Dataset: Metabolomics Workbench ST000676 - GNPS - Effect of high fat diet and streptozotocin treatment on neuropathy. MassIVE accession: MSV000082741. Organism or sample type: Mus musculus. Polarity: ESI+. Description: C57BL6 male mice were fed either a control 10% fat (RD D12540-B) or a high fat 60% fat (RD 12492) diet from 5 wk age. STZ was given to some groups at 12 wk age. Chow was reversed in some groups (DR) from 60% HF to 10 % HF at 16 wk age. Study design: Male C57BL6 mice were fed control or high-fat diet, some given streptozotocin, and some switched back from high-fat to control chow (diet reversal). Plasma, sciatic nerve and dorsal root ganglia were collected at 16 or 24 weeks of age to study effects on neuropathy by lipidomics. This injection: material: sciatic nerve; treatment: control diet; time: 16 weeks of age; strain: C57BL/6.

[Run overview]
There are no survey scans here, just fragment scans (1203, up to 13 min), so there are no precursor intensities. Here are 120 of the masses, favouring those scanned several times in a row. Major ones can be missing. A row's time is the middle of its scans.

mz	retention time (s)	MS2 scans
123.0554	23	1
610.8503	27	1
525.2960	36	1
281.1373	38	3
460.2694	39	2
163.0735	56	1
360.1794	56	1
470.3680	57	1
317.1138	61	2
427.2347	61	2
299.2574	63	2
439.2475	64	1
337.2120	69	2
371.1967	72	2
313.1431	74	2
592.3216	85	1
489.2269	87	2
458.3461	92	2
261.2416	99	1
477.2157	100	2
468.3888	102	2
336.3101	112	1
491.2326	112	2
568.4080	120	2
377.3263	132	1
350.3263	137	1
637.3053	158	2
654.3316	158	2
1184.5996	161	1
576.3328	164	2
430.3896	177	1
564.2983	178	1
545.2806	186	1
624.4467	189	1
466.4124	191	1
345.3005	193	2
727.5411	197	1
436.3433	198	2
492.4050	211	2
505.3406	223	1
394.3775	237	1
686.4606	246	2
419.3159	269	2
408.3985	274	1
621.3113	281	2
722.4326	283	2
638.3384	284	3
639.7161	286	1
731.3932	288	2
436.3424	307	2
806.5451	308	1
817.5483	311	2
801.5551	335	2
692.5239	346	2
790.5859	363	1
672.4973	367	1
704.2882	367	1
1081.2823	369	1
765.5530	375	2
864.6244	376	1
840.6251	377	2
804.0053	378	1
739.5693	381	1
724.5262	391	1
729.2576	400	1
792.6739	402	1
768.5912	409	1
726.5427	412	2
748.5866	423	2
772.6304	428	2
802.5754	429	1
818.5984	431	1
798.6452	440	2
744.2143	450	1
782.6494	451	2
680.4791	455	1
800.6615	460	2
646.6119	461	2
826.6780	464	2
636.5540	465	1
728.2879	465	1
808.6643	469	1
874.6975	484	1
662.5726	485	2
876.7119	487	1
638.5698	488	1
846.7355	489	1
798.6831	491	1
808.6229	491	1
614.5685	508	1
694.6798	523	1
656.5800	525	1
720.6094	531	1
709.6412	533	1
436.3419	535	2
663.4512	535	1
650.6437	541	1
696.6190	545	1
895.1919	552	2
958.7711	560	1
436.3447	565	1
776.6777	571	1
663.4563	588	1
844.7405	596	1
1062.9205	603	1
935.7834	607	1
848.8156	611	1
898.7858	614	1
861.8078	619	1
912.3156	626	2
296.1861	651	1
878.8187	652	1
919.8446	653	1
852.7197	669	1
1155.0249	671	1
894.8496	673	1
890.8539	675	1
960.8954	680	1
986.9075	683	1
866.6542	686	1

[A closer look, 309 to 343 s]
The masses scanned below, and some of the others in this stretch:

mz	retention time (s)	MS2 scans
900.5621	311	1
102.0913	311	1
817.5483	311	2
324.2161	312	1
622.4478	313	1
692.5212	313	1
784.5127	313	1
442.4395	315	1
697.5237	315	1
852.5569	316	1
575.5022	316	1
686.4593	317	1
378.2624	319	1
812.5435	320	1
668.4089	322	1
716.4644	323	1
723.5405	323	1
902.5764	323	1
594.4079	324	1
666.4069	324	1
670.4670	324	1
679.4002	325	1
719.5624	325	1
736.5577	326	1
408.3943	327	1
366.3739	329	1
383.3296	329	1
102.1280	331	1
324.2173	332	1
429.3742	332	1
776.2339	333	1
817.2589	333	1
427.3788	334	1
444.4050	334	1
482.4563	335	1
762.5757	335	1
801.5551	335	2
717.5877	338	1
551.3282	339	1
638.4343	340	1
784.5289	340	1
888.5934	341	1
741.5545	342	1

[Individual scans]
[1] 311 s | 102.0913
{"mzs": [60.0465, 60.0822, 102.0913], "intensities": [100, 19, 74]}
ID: Ion formula probably C5H12NO+.

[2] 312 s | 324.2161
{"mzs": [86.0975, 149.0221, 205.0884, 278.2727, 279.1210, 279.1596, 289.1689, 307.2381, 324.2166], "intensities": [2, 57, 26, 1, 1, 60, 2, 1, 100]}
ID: Composition C18H30NO4+; not identified further. A better scan would help confirm this.
Fragment ions: m/z 149.0221 C8H5O3+; m/z 279.1596 C16H23O4+ (loss of C2H7N); m/z 324.2166 C18H30NO4+ precursor

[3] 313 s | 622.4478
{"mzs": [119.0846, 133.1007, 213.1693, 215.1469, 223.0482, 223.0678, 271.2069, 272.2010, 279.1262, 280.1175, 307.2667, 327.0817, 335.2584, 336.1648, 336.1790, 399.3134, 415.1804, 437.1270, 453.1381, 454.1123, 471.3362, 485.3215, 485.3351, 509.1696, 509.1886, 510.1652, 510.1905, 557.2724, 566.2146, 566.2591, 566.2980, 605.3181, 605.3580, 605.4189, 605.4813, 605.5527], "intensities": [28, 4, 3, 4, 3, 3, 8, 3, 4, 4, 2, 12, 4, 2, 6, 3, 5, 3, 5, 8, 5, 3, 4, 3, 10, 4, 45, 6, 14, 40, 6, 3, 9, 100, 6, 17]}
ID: Losses from the precursor: NH3 to 605.4189. Small ions: 119.0846 C9H11+. Formula: undetermined. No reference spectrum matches.

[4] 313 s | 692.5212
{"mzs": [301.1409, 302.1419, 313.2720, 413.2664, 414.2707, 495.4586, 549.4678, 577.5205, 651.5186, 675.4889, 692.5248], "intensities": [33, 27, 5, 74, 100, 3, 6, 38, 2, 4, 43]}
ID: Ion formula probably C37H75NO8P+.
Fragment ions: m/z 301.1409 C11H26O7P+; m/z 313.2720 C19H37O3+; m/z 413.2664 C19H42O7P+; m/z 692.5248 C37H75NO8P+ precursor

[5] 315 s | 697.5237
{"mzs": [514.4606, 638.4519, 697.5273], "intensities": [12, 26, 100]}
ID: Ion formula probably C37H75N2NaO6P+. A better scan would help confirm this.
Fragment ions: m/z 638.4519 C34H66NNaO6P+ (loss of C3H9N); m/z 697.5273 C37H75N2NaO6P+ precursor

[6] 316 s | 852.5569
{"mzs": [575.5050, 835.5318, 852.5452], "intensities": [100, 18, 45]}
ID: Composition C43H83NO13P+; not identified further. Class: Glycerophospholipids.
Fragment ions: m/z 835.5318 C43H80O13P+ (loss of NH3)

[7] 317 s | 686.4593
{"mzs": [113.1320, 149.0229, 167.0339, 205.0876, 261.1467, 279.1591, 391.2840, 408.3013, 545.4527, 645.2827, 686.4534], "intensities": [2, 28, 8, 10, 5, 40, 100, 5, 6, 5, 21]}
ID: Ranked ion formulas (unconfirmed): C40H64NO8+ 0.09. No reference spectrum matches.

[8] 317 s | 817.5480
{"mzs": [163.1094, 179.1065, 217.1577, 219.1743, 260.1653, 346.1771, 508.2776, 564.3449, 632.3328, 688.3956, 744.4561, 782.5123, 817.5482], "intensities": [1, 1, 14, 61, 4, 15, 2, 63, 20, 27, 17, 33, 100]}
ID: Likely formula C48H69N3O7 ([M+NH4]+, ion C48H73N4O7+).
Ranked candidates for C48H69N3O7 [M+NH4]+: CC(C)(C)c1cc(Cn2c(=O)n(Cc3cc(C(C)(C)C)c(O)c(C(C)(C)C)c3)c(=O)n(C(O)c3cc(C(C)(C)C)c(O)c(C(C)(C)C)c3)c2=O)cc(C(C)(C)C)c1O (in silico) 12%; CC(C)(C)c1cc(Cn2c(=O)n(Cc3cc(C(C)(C)C)c(O)c(C(C)(C)C)c3)c(=O)n(Cc3cc(C(C)(C)C)c(O)c(C(C)(C)CO)c3)c2=O)cc(C(C)(C)C)c1O (in silico) 4%; something else 84%
Fragment ions: m/z 217.1577 C15H21O+; m/z 219.1743 C15H23O+; m/z 260.1653 C16H22NO2+; m/z 564.3449 C33H46N3O5+; m/z 632.3328 C36H46N3O7+; m/z 688.3956 C40H54N3O7+; m/z 744.4561 C44H62N3O7+ (loss of C4H11N); m/z 782.5123 C48H68N3O6+ (loss of H2O + NH3); m/z 817.5482 C48H73N4O7+ precursor

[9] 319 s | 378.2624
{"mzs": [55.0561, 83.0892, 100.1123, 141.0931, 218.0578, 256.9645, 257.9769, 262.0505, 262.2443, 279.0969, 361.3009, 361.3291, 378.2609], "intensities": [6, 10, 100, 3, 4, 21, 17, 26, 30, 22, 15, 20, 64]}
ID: Ion formula probably C22H36NO4+. A better scan would help confirm this.

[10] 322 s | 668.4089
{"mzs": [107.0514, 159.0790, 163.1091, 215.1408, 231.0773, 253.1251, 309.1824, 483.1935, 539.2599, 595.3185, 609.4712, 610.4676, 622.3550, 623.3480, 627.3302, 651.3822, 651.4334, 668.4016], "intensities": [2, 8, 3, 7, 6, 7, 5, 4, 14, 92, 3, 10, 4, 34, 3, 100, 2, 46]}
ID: Level 4: C32H59N3O10 | [M+Na]+.
Fragment ions: m/z 215.1408 C13H20NaO+; m/z 483.1935 C20H32N2NaO10+; m/z 595.3185 C28H48N2NaO10+ (loss of C4H11N); m/z 622.3550 C31H53NNaO10+ (loss of CH6N2); m/z 623.3480 C30H52N2NaO10+ (loss of C2H7N); m/z 651.3822 C32H56N2NaO10+ (loss of NH3); m/z 668.4016 C32H59N3NaO10+ precursor

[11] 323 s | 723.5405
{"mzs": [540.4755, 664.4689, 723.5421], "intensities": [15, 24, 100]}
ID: Tentatively the lipid SM 34:2;O2 (C39H77N2O6P, [M+Na]+).
Fragment ions: m/z 664.4689 C36H68NNaO6P+ (loss of C3H9N); m/z 723.5421 C39H77N2NaO6P+ precursor

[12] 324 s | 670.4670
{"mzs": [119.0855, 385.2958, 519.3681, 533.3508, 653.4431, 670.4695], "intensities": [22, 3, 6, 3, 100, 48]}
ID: Likely formula C40H60O7 ([M+NH4]+, ion C40H64NO7+).
Fragment ions: m/z 119.0855 C9H11+; m/z 519.3681 C31H51O6+; m/z 653.4431 C40H61O7+ (loss of NH3); m/z 670.4695 C40H64NO7+ precursor

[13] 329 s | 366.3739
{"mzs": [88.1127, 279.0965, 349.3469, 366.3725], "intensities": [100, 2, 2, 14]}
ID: [M+H]+ of C24H47NO; a weak lead is N-pentylnonadec-9-enamide, CCCCCCCCCC=CCCCCCCCC(=O)NCCCCC or something close to it.
Ranked candidates for C24H47NO [M+H]+: N-pentylnonadec-9-enamide, CCCCCCCCCC=CCCCCCCCC(=O)NCCCCC 16%; something else 84%
Fragment ions: m/z 88.1127 C5H14N+; m/z 366.3725 C24H48NO+ precursor

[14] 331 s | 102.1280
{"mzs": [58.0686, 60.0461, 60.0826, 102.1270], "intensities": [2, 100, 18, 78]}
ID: Ion formula probably C6H16N+. Some main peaks are unassigned, so the spectrum may be mixed.

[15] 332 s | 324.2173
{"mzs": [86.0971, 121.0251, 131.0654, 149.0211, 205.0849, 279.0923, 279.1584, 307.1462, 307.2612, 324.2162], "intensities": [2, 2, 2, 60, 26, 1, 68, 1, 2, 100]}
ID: Ion formula probably C18H30NO4+. A better scan would help confirm this.

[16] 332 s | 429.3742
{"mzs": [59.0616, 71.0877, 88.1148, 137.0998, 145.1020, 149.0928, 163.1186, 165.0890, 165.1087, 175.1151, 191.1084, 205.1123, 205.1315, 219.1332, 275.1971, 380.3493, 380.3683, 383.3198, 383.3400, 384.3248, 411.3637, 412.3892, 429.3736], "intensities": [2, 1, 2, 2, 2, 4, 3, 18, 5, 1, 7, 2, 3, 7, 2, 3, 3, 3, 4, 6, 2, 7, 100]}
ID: Composition C29H49O2+; not identified further. A better scan would help confirm this.

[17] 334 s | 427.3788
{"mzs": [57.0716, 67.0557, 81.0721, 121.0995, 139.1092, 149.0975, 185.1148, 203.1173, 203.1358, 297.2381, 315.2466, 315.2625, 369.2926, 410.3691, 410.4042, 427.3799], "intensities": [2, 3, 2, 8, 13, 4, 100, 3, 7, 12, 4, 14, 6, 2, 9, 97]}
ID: Composition C26H51O4+; not identified further. A better scan would help confirm this.

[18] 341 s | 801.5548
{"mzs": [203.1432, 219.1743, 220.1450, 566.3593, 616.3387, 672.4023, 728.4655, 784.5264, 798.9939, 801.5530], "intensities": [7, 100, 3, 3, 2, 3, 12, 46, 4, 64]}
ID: [M+NH4]+ of C48H69N3O6; best candidate, uncertain: Irganox 3114, CC(C)(C)c1cc(Cn2c(=O)n(Cc3cc(C(C)(C)C)c(O)c(C(C)(C)C)c3)c(=O)n(Cc3cc(C(C)(C)C)c(O)c(C(C)(C)C)c3)c2=O)cc(C(C)(C)C)c1O. Class: Benzene and substituted derivatives.
Ranked candidates for C48H69N3O6 [M+NH4]+: Irganox 3114, CC(C)(C)c1cc(Cn2c(=O)n(Cc3cc(C(C)(C)C)c(O)c(C(C)(C)C)c3)c(=O)n(Cc3cc(C(C)(C)C)c(O)c(C(C)(C)C)c3)c2=O)cc(C(C)(C)C)c1O 66%; something else 34%
Fragment ions: m/z 203.1432 C14H19O+; m/z 219.1743 C15H23O+; m/z 728.4655 C44H62N3O6+ (loss of C4H11N); m/z 784.5264 C48H70N3O6+ (loss of NH3); m/z 801.5530 C48H73N4O6+ precursor

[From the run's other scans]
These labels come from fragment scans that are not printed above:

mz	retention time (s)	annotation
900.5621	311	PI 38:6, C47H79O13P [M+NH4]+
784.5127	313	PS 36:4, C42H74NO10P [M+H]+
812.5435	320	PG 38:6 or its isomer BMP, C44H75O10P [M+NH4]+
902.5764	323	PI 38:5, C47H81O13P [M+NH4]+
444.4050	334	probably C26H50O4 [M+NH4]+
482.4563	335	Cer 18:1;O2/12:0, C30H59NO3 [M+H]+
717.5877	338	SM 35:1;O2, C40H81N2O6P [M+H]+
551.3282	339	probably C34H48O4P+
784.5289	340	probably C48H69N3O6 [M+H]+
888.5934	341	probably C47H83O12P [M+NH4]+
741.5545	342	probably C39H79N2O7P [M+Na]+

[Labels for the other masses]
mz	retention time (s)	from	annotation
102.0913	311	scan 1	tentatively C5H12NO+
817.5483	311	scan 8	probably C48H69N3O7 [M+NH4]+
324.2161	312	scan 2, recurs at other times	probably C18H30NO4+ (perhaps background, or a peak's tail)
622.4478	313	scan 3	no label
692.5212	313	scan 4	tentatively C37H75NO8P+
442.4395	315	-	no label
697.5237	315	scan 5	tentatively C37H75N2NaO6P+
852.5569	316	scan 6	C43H83NO13P+
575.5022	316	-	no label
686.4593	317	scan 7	no label
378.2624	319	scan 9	tentatively C22H36NO4+
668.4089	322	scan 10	probably C32H59N3O10 [M+Na]+
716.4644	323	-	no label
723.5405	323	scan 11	tentatively SM 34:2;O2, C39H77N2O6P [M+Na]+
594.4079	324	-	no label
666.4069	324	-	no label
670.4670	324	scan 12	probably C40H60O7 [M+NH4]+
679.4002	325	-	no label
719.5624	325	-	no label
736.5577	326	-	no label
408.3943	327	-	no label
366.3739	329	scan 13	tentatively N-pentylnonadec-9-enamide or an isomer, C24H47NO [M+H]+
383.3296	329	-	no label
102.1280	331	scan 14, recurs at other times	tentatively C6H16N+ (the spectrum may be mixed) (perhaps background, or a peak's tail)
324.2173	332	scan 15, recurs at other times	tentatively C18H30NO4+ (perhaps background, or a peak's tail)
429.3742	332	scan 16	probably C29H49O2+
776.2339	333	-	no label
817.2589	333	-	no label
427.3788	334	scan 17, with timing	probably [M+H]+ of the molecule that gives 444.4050 (C26H50O4)
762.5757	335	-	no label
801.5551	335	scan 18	tentatively Irganox 3114, C48H69N3O6 [M+NH4]+, usually a lab contaminant
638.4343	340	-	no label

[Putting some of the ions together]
- At 334 s, 2 masses probably come from one molecule, C26H50O4: 444.4050 [M+NH4]+ and 427.3788 [M+H]+.